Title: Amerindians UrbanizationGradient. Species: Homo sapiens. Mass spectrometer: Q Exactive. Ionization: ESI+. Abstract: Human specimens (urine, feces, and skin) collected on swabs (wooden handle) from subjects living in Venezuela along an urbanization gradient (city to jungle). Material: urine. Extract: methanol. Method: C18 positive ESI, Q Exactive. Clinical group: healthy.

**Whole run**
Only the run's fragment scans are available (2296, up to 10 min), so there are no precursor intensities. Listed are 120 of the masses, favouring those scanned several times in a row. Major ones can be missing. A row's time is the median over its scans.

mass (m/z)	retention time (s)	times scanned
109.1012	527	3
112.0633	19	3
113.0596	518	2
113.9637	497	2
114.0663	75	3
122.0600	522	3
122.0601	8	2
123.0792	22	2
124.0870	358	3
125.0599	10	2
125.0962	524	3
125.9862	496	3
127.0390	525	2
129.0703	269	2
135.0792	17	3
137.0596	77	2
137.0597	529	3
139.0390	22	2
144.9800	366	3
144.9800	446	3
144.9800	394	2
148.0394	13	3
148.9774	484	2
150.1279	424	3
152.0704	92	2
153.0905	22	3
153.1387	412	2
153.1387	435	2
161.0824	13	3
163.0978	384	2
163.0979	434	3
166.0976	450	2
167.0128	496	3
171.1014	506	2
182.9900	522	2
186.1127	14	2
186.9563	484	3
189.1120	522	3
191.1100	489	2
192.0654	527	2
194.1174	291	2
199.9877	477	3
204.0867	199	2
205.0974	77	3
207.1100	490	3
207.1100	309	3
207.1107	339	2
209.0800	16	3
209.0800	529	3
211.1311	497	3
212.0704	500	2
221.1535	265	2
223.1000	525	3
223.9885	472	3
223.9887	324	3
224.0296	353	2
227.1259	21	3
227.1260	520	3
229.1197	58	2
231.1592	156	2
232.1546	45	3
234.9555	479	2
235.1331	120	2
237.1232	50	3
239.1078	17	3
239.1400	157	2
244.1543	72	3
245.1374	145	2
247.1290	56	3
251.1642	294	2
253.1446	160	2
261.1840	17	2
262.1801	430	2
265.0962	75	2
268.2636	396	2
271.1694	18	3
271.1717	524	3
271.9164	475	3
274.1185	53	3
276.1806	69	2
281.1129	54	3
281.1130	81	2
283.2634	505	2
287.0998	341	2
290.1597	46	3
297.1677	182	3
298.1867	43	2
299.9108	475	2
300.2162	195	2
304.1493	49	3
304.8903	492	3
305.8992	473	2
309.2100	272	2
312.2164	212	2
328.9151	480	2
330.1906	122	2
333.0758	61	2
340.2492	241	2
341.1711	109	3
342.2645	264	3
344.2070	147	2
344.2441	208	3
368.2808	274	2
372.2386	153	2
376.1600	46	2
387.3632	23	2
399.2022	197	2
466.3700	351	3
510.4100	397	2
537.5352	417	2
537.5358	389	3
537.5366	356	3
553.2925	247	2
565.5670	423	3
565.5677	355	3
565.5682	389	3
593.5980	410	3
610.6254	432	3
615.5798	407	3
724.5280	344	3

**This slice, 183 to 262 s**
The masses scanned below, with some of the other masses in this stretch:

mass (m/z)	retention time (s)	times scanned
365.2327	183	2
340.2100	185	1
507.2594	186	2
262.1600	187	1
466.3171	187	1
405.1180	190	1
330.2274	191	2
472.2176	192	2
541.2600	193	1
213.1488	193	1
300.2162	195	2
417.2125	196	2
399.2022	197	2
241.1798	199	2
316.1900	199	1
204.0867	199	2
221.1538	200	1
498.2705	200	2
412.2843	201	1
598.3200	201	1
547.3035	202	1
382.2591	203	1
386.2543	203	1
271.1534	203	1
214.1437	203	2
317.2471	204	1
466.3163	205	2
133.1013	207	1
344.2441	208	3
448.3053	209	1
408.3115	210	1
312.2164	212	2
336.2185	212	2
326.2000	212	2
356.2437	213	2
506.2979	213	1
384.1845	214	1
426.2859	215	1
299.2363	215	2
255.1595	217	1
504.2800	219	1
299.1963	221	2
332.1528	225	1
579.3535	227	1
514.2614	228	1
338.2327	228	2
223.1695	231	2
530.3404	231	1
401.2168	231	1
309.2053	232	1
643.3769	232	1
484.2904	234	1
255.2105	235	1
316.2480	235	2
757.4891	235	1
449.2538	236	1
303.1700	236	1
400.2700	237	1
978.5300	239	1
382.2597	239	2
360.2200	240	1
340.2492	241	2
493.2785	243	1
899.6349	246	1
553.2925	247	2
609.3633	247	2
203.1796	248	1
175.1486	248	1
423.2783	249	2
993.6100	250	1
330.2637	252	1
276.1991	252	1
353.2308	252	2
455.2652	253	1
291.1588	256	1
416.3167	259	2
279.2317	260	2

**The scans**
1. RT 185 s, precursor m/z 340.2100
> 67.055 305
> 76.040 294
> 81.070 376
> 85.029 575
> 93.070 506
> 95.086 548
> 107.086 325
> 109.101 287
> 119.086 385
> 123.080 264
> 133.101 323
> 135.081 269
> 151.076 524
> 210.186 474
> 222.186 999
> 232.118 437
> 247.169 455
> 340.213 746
Level 3: CAR 11:3;O | C18H29NO5 | [M+H]+.
Assigned peaks: 67.055 C5H7+ | 76.040 C2H6NO2+ | 81.070 C6H9+ | 85.029 C4H5O2+ | 93.070 C7H9+ | 95.086 C7H11+ | 107.086 C8H11+ | 109.101 C8H13+ | 119.086 C9H11+ | 123.080 C8H11O+ | 133.101 C10H13+ | 135.081 C9H11O+ | 151.076 C9H11O2+ | 210.186 C13H24NO+ | 222.186 C14H24NO+ | 232.118 C10H18NO5+ | 247.169 C16H23O2+ | 340.213 precursor

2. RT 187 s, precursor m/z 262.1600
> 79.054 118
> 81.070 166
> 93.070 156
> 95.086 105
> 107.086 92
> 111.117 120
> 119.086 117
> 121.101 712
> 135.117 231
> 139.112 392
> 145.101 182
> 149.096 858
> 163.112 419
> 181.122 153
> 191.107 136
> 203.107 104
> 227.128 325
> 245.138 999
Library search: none. No formula scored well. Low-mass fragments fit 111.117 C8H15+, 95.086 C7H11+, 81.070 C6H9+, 79.054 C6H7+.

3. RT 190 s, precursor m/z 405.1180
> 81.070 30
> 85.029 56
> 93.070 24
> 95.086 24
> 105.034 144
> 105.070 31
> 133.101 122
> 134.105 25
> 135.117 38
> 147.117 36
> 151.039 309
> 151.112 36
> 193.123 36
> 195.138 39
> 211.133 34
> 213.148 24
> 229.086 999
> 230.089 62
C20H21O9+; most likely C20H20O9 as [M+H]+. No structure assigned. (p = 0.95).
Assigned peaks: 85.029 C4H5O2+ | 105.034 C7H5O+ | 133.101 C10H13+ | 151.039 C8H7O3+ | 229.086 C14H13O3+
Possible structures for C20H20O9 [M+H]+ (probability): COc1ccc(C(=O)c2ccccc2)c(OC2OC(C(=O)O)C(O)C(O)C2O)c1 (in silico) 0.20 | none of these 0.80

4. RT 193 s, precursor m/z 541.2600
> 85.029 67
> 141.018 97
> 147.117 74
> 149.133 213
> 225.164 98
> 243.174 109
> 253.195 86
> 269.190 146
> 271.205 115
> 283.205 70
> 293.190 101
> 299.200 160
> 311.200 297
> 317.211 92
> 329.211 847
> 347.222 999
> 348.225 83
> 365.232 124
C27H41O11+; most likely C27H40O11 as [M+H]+. No structure assigned. (p = 0.93).
Assigned peaks: 85.029 C4H5O2+ | 141.018 C6H5O4+ | 147.117 C11H15+ | 149.133 C11H17+ | 225.164 C17H21+ | 243.174 C17H23O+ | 253.195 C19H25+ | 269.190 C19H25O+ | 271.205 C19H27O+ | 283.205 C20H27O+ | 293.190 C21H25O+ | 299.200 C20H27O2+ | 311.200 C21H27O2+ | 317.211 C20H29O3+ | 329.211 C21H29O3+ | 347.222 C21H31O4+ | 365.232 C21H33O5+
Possible structures for C27H40O11 [M+H]+ (probability): CC12CCC(OC3OC(C(=O)O)C(O)C(O)C3O)CC1CCC1C2C(=O)CC2(C)C1CCC2(O)C(=O)CO 0.39 | CC12CCC(O)CC1CCC1C2C(=O)CC2(C)C1CCC2(O)C(=O)COC1OC(C(=O)O)C(O)C(O)C1O 0.25 | none of these 0.36

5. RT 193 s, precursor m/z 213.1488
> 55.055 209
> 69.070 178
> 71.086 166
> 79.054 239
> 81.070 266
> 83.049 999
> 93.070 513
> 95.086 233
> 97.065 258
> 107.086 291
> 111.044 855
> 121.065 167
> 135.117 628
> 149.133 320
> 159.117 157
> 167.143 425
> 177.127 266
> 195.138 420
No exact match. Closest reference: 12-Hydroxy lauric acid, O=C(O)CCCCCCCCCCCO ([M+H-H2O]+ 199.1693), shifted by +13.9793 (+O -H2). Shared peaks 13, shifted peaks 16. Ion formula C12H21O3+. The formula is firmer than the structure.
Assigned peaks: 55.055 C4H7+ | 69.070 C5H9+ | 71.086 C5H11+ | 79.054 C6H7+ | 81.070 C6H9+ | 83.049 C5H7O+ | 93.070 C7H9+ | 95.086 C7H11+ | 97.065 C6H9O+ | 107.086 C8H11+ | 111.044 C6H7O2+ | 135.117 C10H15+ | 177.127 C12H17O+ | 195.138 C12H19O2+

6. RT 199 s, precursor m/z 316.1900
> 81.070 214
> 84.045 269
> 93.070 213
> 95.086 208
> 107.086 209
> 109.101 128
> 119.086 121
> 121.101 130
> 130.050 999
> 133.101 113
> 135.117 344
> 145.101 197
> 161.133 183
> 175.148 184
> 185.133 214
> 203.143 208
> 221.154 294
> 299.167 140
Formula only (level 4): C19H25NO3, [M+H]+.
Assigned peaks: 81.070 C6H9+ | 84.045 C4H6NO+ | 93.070 C7H9+ | 95.086 C7H11+ | 107.086 C8H11+ | 109.101 C8H13+ | 119.086 C9H11+ | 121.101 C9H13+ | 130.050 C5H8NO3+ | 133.101 C10H13+ | 135.117 C10H15+ | 145.101 C11H13+ | 161.133 C12H17+ | 175.148 C13H19+ | 185.133 C14H17+ | 203.143 C14H19O+ | 221.154 C14H21O2+

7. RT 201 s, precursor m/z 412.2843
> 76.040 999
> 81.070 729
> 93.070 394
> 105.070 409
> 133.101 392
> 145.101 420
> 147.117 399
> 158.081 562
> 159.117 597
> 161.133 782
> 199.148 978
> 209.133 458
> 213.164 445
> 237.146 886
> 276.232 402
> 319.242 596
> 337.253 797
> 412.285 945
Ion formula C26H38NO3+; adduct and structure open. (p = 1.00).
Assigned peaks: 76.040 C2H6NO2+ | 81.070 C6H9+ | 93.070 C7H9+ | 105.070 C8H9+ | 133.101 C10H13+ | 145.101 C11H13+ | 147.117 C11H15+ | 158.081 C7H12NO3+ | 159.117 C12H15+ | 161.133 C12H17+ | 199.148 C15H19+ | 209.133 C16H17+ | 213.164 C16H21+ | 276.232 C18H30NO+ | 319.242 C24H31+ | 337.253 C24H33O+ | 412.285 precursor

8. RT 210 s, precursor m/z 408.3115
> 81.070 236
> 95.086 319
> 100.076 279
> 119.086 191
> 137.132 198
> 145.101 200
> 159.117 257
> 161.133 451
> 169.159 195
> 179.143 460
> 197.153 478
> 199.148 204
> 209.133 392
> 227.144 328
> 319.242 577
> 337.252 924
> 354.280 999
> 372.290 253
Ion formula C24H42NO4+; adduct and structure open. (p = 0.99).
Assigned peaks: 81.070 C6H9+ | 95.086 C7H11+ | 100.076 C5H10NO+ | 119.086 C9H11+ | 137.132 C10H17+ | 145.101 C11H13+ | 159.117 C12H15+ | 161.133 C12H17+ | 169.159 C11H21O+ | 179.143 C12H19O+ | 197.153 C12H21O2+ | 199.148 C15H19+ | 209.133 C16H17+ | 319.242 C24H31+ | 337.252 C24H33O+ | 354.280 C24H36NO+ | 372.290 C24H38NO2+

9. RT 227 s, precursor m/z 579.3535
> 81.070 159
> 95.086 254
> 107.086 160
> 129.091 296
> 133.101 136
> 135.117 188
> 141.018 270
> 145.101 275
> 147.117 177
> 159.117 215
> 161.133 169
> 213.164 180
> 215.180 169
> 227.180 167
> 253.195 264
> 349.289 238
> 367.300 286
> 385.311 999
Ion formula C32H51O9+; adduct and structure open. (p = 0.99).
Assigned peaks: 81.070 C6H9+ | 95.086 C7H11+ | 107.086 C8H11+ | 129.091 C7H13O2+ | 133.101 C10H13+ | 135.117 C10H15+ | 141.018 C6H5O4+ | 145.101 C11H13+ | 147.117 C11H15+ | 159.117 C12H15+ | 161.133 C12H17+ | 213.164 C16H21+ | 215.180 C16H23+ | 227.180 C17H23+ | 253.195 C19H25+ | 349.289 C26H37+ | 367.300 C26H39O+ | 385.311 C26H41O2+

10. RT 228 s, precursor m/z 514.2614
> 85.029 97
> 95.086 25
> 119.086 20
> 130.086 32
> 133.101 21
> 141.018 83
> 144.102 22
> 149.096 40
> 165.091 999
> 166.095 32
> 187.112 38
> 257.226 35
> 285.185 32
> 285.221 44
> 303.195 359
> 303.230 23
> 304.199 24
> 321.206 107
C25H40NO10+; most likely C25H36O10 as [M+NH4]+. No structure assigned. (p = 0.96). Likely class: Organooxygen compounds.
Assigned peaks: 85.029 C4H5O2+ | 141.018 C6H5O4+ | 149.096 C10H13O+ | 165.091 C10H13O2+ | 285.221 C20H29O+ | 303.195 C19H27O3+ | 321.206 C19H29O4+
Possible structures for C25H36O10 [M+NH4]+ (probability): alpha-CMBHC glucuronide, Cc1c(C)c2c(c(C)c1OC1OC(C(=O)O)C(O)C(O)C1O)CCC(C)(CCCC(C)C(=O)O)O2 0.32 | Cc1c(C)c2c(c(C)c1O)CCC(C)(CCCC(C)C(=O)OC1OC(C(=O)O)C(O)C(O)C1O)O2 (in silico) 0.04 | none of these 0.64

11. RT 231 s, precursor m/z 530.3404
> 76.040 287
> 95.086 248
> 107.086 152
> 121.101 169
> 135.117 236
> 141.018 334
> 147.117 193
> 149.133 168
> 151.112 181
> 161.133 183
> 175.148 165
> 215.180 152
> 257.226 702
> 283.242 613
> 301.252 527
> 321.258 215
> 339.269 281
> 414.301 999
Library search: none. No formula scored well. Low-mass fragments fit 161.133 C12H17+, 151.112 C10H15O+, 149.133 C11H17+, 147.117 C11H15+, 135.117 C10H15+, 121.101 C9H13+, 107.086 C8H11+, 95.086 C7H11+, 76.040 C2H6NO2+.

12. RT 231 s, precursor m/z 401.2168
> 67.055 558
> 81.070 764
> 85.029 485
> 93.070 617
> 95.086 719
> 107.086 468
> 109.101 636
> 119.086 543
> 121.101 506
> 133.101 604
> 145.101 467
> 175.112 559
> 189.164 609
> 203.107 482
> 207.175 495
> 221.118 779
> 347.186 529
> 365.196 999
C20H33O8+; most likely C20H32O8 as [M+H]+. No structure assigned. A better scan would help confirm this. (p = 0.74).
Assigned peaks: 67.055 C5H7+ | 81.070 C6H9+ | 85.029 C4H5O2+ | 93.070 C7H9+ | 95.086 C7H11+ | 107.086 C8H11+ | 109.101 C8H13+ | 119.086 C9H11+ | 121.101 C9H13+ | 133.101 C10H13+ | 145.101 C11H13+ | 175.112 C12H15O+ | 189.164 C14H21+ | 203.107 C13H15O2+ | 207.175 C14H23O+ | 221.118 C13H17O3+ | 347.186 C20H27O5+ | 365.196 C20H29O6+
Possible structures for C20H32O8 [M+H]+ (probability): CCCCCC(O)C=CC1OOC(C=CC(O)CCCC(=O)O)C2CC1OO2 0.15 | Ryanodol, CC1CCC2(O)C3(C)CC4(O)OC2(C1O)C1(O)C3(O)C(O)C(O)(C(C)C)C41C 0.09 | CCCCCC(O)C=CC1OC(O)(C(=O)C=CC(O)CCCC(=O)O)CC1O 0.03 | none of these 0.73

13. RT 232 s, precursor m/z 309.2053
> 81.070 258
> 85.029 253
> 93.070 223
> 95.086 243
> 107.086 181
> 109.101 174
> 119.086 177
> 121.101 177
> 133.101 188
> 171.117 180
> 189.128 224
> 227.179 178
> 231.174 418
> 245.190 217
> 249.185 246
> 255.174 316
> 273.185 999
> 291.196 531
Level 3: related to the [M+H]+ ion of 4-acetyloxy-8-(3-oxo-2-pent-2-enylcyclopenten-1-yl)octanoic acid, CCC=CCC1=C(CCCCC(CCC(=O)O)OC(C)=O)CCC1=O, with -C2H2O (-42.0106 Da). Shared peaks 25, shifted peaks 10. Likely C18H28O4, observed as [M+H]+. Treat the relationship as a lead only.
Assigned peaks: 81.070 C6H9+ | 93.070 C7H9+ | 95.086 C7H11+ | 107.086 C8H11+ | 109.101 C8H13+ | 119.086 C9H11+ | 121.101 C9H13+ | 133.101 C10H13+ | 189.128 C13H17O+ | 227.179 C17H23+ | 231.174 C16H23O+ | 245.190 C17H25O+ | 249.185 C16H25O2+ | 255.174 C18H23O+ | 273.185 C18H25O2+ | 291.196 C18H27O3+

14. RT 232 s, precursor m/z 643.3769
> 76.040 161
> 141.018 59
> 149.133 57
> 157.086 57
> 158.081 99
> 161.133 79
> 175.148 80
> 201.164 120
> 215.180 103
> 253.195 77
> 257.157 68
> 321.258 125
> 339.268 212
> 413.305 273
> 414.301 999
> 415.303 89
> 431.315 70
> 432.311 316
C32H55N2O11+; most likely C32H51NO11 as [M+NH4]+. No structure assigned. (p = 0.80). Likely class: Steroids and steroid derivatives. A better scan would help confirm this.
Assigned peaks: 76.040 C2H6NO2+ | 141.018 C6H5O4+ | 149.133 C11H17+ | 157.086 C8H13O3+ | 158.081 C7H12NO3+ | 161.133 C12H17+ | 175.148 C13H19+ | 201.164 C15H21+ | 215.180 C16H23+ | 253.195 C19H25+ | 321.258 C24H33+ | 339.268 C24H35O+ | 413.305 C27H41O3+ | 414.301 C26H40NO3+ | 431.315 C27H43O4+ | 432.311 C26H42NO4+

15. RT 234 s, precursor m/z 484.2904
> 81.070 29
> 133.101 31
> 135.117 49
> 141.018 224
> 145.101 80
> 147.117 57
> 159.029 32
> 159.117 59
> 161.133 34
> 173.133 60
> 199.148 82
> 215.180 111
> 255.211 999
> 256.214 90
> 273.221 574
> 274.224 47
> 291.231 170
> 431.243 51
Likely Androsterone glucuronide, CC12CCC3C(CCC4CC(OC5OC(C(=O)O)C(O)C(O)C5O)CCC43C)C1CCC2=O or a close isomer (C25H38O8, [M+NH4]+). (p = 0.75).
Assigned peaks: 135.117 C10H15+ | 141.018 C6H5O4+ | 145.101 C11H13+ | 147.117 C11H15+ | 159.117 C12H15+ | 173.133 C13H17+ | 199.148 C15H19+ | 215.180 C16H23+ | 255.211 C19H27+ | 273.221 C19H29O+ | 291.231 C19H31O2+ | 431.243 C25H35O6+

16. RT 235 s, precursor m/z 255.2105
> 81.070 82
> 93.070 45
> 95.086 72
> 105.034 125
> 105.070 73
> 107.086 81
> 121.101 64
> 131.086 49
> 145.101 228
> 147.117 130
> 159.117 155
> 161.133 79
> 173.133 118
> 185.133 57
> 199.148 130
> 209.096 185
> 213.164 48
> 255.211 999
Best ion formula, uncertain: C19H27+. (p = 0.74).
Assigned peaks: 81.070 C6H9+ | 93.070 C7H9+ | 95.086 C7H11+ | 105.070 C8H9+ | 107.086 C8H11+ | 121.101 C9H13+ | 131.086 C10H11+ | 145.101 C11H13+ | 147.117 C11H15+ | 159.117 C12H15+ | 161.133 C12H17+ | 173.133 C13H17+ | 185.133 C14H17+ | 199.148 C15H19+ | 213.164 C16H21+ | 255.211 precursor
Possible structures for C19H30O2 [M+H-2H2O]+ (probability): CC12C=CCC1C1C(O)CC3CC(O)CCC3(C)C1CC2 0.08 | CC12CCC3C(CCC4CC(O)CCC43C)C1C=CC2O (in silico) 0.03 | none of these 0.89

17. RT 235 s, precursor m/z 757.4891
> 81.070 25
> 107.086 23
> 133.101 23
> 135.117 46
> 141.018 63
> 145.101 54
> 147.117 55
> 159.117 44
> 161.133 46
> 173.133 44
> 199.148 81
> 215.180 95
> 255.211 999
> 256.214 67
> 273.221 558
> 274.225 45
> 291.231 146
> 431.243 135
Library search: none. Tentative formulas, best first: C44H69O10+, score 0.63. The first would be C44H68O10 as [M+H]+. If C44H69O10+: assigned ions: 431.243 C25H35O6+, 291.231 C19H31O2+, 273.221 C19H29O+, 255.211 C19H27+, 215.180 C16H23+, 199.148 C15H19+, 173.133 C13H17+, 161.133 C12H17+, 159.117 C12H15+, 147.117 C11H15+, 145.101 C11H13+, 141.018 C6H5O4+, 135.117 C10H15+.

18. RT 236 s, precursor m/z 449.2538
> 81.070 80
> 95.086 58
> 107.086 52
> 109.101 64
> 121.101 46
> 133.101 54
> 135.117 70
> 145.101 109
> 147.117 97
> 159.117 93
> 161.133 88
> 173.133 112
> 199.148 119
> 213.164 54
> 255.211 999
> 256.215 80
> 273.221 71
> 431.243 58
[M+H-H2O]+ of C25H38O8; a weak lead is Androsterone glucuronide, CC12CCC3C(CCC4CC(OC5OC(C(=O)O)C(O)C(O)C5O)CCC43C)C1CCC2=O or something close to it. (p = 0.58). Likely class: Steroids and steroid derivatives.
Assigned peaks: 81.070 C6H9+ | 95.086 C7H11+ | 107.086 C8H11+ | 109.101 C8H13+ | 121.101 C9H13+ | 133.101 C10H13+ | 135.117 C10H15+ | 145.101 C11H13+ | 147.117 C11H15+ | 159.117 C12H15+ | 161.133 C12H17+ | 173.133 C13H17+ | 199.148 C15H19+ | 213.164 C16H21+ | 255.211 C19H27+ | 273.221 C19H29O+ | 431.243 C25H35O6+

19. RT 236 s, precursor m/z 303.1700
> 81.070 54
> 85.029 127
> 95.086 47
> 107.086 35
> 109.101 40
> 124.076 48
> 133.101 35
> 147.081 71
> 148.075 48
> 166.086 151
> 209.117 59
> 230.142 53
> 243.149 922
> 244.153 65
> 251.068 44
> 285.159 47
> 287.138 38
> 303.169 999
[M+H]+ of C17H22N2O3; a weak lead is CCC1=C(C)C(=O)NC1=Cc1[nH]c(C)c(CCC(=O)O)c1C or something close to it. (p = 0.51).
Assigned peaks: 81.070 C6H9+ | 85.029 C4H5O2+ | 95.086 C7H11+ | 109.101 C8H13+ | 124.076 C7H10NO+ | 147.081 C10H11O+ | 148.075 C9H10NO+ | 166.086 C9H12NO2+ | 209.117 C12H17O3+ | 243.149 C15H19N2O+ | 285.159 C17H21N2O2+ | 287.138 C16H19N2O3+ | 303.169 precursor
Possible structures for C17H22N2O3 [M+H]+ (probability): CCC1=C(C)C(=O)NC1=Cc1[nH]c(C)c(CCC(=O)O)c1C 0.29 | CCC1=C(CC)C(=Cc2[nH]cc(CCC(=O)O)c2C)NC1=O 0.05 | CCC1=C(C)C(=O)NC1=Cc1cc(C)c(CCCC(=O)O)[nH]1 0.04 | none of these 0.62

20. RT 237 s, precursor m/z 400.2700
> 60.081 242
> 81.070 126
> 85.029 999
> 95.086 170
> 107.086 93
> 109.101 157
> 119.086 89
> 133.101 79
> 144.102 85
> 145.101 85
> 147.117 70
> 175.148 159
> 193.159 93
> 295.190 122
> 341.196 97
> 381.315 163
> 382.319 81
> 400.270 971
CAR 14:2;O2, C21H37NO6, [M+H]+; acylcarnitine by its class-specific fragments.
Assigned peaks: 60.081 C3H10N+ | 81.070 C6H9+ | 85.029 C4H5O2+ | 95.086 C7H11+ | 107.086 C8H11+ | 109.101 C8H13+ | 119.086 C9H11+ | 133.101 C10H13+ | 144.102 C7H14NO2+ | 145.101 C11H13+ | 147.117 C11H15+ | 175.148 C13H19+ | 193.159 C13H21O+ | 295.190 C17H27O4+ | 341.196 C18H29O6+ | 400.270 precursor

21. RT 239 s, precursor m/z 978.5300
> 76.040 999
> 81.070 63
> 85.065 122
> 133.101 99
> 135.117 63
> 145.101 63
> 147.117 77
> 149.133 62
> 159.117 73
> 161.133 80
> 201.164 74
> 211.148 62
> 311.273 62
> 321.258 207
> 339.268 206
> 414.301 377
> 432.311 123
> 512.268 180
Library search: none. No formula scored well. Low-mass fragments fit 161.133 C12H17+, 159.117 C12H15+, 149.133 C11H17+, 147.117 C11H15+, 145.101 C11H13+, 135.117 C10H15+, 133.101 C10H13+, 85.065 C5H9O+, 81.070 C6H9+, 76.040 C2H6NO2+.

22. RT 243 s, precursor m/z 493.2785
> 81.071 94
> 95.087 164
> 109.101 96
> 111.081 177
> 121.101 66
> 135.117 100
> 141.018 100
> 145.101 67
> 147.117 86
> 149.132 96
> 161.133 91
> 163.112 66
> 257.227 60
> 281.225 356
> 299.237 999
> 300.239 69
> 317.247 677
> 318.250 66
C27H41O8+; most likely C27H40O8 as [M+H]+. No structure assigned. (p = 0.70).
Assigned peaks: 109.101 C8H13+ | 111.081 C7H11O+ | 121.101 C9H13+ | 135.117 C10H15+ | 141.018 C6H5O4+ | 145.101 C11H13+ | 147.117 C11H15+ | 149.132 C11H17+ | 161.133 C12H17+ | 163.112 C11H15O+ | 257.227 C19H29+ | 281.225 C21H29+ | 299.237 C21H31O+ | 317.247 C21H33O2+

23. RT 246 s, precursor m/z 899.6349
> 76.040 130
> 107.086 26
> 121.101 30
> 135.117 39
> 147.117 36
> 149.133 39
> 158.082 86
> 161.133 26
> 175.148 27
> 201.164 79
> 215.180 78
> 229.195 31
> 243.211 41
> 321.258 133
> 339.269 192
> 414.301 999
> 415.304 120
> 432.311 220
Ion formula C52H87N2O10+; adduct and structure open. (p = 1.00).
Assigned peaks: 76.040 C2H6NO2+ | 158.082 C7H12NO3+ | 201.164 C15H21+ | 215.180 C16H23+ | 243.211 C18H27+ | 321.258 C24H33+ | 339.269 C24H35O+ | 414.301 C26H40NO3+ | 432.311 C26H42NO4+

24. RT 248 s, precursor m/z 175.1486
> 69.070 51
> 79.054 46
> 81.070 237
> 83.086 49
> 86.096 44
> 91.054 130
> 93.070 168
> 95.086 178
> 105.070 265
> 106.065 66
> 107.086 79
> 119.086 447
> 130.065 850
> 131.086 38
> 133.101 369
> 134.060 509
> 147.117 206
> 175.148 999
Ion formula C13H19+; adduct and structure open. (p = 0.91).
Assigned peaks: 69.070 C5H9+ | 79.054 C6H7+ | 81.070 C6H9+ | 83.086 C6H11+ | 91.054 C7H7+ | 93.070 C7H9+ | 95.086 C7H11+ | 105.070 C8H9+ | 107.086 C8H11+ | 119.086 C9H11+ | 131.086 C10H11+ | 133.101 C10H13+ | 147.117 C11H15+ | 175.148 precursor

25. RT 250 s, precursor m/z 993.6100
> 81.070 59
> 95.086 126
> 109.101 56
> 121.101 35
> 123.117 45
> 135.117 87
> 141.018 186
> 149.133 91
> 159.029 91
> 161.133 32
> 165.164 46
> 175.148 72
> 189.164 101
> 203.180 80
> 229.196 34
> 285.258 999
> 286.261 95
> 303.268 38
Ion formula C54H89O16+; adduct and structure open. (p = 0.99).
Assigned peaks: 81.070 C6H9+ | 95.086 C7H11+ | 109.101 C8H13+ | 123.117 C9H15+ | 135.117 C10H15+ | 141.018 C6H5O4+ | 149.133 C11H17+ | 159.029 C6H7O5+ | 165.164 C12H21+ | 175.148 C13H19+ | 189.164 C14H21+ | 203.180 C15H23+ | 285.258 C21H33+

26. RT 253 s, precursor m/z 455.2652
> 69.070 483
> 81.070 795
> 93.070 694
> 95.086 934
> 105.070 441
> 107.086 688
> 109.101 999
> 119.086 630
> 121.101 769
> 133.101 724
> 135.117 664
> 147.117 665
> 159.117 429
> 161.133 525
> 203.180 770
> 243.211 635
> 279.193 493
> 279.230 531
Ion formula C24H39O8+; adduct and structure open. (p = 0.93).
Assigned peaks: 69.070 C5H9+ | 81.070 C6H9+ | 93.070 C7H9+ | 95.086 C7H11+ | 105.070 C8H9+ | 107.086 C8H11+ | 109.101 C8H13+ | 119.086 C9H11+ | 121.101 C9H13+ | 133.101 C10H13+ | 135.117 C10H15+ | 147.117 C11H15+ | 159.117 C12H15+ | 161.133 C12H17+ | 203.180 C15H23+ | 243.211 C18H27+

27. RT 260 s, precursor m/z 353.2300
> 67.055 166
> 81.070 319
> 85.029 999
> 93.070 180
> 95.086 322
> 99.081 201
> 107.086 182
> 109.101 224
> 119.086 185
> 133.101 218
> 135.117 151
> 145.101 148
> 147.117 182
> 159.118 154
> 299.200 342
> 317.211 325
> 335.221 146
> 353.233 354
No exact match. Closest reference: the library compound, CC1CCC2(CO)C(C(=O)O)=CCCC2C1(C)CCC(CO)CCO ([M+H-H2O]+ 337.2373), shifted by +15.9949 (+O). 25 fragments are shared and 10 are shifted. Ion formula C20H33O5+. Treat the relationship as a lead only.
Assigned peaks: 67.055 C5H7+ | 81.070 C6H9+ | 93.070 C7H9+ | 95.086 C7H11+ | 99.081 C6H11O+ | 107.086 C8H11+ | 109.101 C8H13+ | 119.086 C9H11+ | 133.101 C10H13+ | 135.117 C10H15+ | 145.101 C11H13+ | 147.117 C11H15+ | 159.118 C12H15+ | 299.200 C20H27O2+ | 317.211 C20H29O3+ | 353.233 precursor

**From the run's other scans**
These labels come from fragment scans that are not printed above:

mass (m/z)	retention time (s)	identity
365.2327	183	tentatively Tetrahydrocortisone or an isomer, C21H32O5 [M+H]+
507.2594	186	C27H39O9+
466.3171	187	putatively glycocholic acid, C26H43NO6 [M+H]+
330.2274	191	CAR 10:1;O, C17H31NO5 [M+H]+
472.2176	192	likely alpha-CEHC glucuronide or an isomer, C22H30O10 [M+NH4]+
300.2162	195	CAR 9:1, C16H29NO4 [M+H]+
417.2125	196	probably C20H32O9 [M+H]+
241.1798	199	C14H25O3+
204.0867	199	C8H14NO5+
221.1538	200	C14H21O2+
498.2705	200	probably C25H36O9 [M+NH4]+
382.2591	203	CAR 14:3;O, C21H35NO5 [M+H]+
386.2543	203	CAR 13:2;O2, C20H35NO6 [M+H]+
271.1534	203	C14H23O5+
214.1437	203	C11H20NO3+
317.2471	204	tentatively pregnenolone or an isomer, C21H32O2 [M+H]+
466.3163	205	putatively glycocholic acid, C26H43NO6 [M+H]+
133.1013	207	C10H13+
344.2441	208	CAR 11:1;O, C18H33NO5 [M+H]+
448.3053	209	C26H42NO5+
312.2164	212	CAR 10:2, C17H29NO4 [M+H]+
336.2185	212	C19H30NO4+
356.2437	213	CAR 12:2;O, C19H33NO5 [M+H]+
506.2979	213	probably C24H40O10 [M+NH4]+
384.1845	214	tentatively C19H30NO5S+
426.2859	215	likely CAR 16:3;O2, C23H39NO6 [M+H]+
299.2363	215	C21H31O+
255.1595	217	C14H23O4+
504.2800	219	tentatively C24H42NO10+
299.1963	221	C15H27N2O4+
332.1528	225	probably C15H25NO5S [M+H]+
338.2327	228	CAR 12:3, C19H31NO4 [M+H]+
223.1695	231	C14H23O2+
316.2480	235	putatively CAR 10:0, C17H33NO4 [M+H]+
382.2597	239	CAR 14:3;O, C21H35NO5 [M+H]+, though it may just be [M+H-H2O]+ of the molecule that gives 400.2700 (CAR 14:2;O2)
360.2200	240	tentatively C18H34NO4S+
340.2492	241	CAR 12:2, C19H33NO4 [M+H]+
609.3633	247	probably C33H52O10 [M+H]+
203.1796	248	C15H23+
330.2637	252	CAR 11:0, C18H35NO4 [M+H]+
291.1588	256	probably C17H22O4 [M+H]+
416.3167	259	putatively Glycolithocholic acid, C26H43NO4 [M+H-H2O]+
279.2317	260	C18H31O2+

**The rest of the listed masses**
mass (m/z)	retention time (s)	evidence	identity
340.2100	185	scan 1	CAR 11:3;O, C18H29NO5 [M+H]+
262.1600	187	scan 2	unknown
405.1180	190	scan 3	probably C20H20O9 [M+H]+
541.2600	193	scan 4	probably C27H40O11 [M+H]+
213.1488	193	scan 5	C12H21O3+
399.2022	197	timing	probably [M+H-H2O]+ of the molecule that gives 417.2125 (C20H32O9)
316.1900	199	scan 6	probably C19H25NO3 [M+H]+
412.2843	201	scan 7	C26H38NO3+
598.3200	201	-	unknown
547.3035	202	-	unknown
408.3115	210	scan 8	C24H42NO4+
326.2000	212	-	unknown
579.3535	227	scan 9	C32H51O9+
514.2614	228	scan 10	probably C25H36O10 [M+NH4]+
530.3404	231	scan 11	unknown
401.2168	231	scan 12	probably C20H32O8 [M+H]+
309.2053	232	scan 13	probably C18H28O4 [M+H]+
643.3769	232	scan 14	probably C32H51NO11 [M+NH4]+
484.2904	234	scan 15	likely Androsterone glucuronide or an isomer, C25H38O8 [M+NH4]+
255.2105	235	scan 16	tentatively C19H27+
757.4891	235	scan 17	unknown
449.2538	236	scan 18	tentatively Androsterone glucuronide or an isomer, C25H38O8 [M+H-H2O]+
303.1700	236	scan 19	tentatively CCC1=C(C)C(=O)NC1=Cc1[nH]c(C)c(CCC(=O)O)c1C or an isomer, C17H22N2O3 [M+H]+
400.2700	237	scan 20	CAR 14:2;O2, C21H37NO6 [M+H]+
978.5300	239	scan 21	unknown
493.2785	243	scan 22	probably C27H40O8 [M+H]+
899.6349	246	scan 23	C52H87N2O10+
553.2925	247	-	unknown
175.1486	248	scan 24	C13H19+
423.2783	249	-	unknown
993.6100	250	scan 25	C54H89O16+
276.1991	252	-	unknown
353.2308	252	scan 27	C20H33O5+
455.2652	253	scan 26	C24H39O8+

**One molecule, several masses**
- At 196 s, 2 masses probably come from one molecule, C20H32O9: 417.2125 [M+H]+ and 399.2022 [M+H-H2O]+.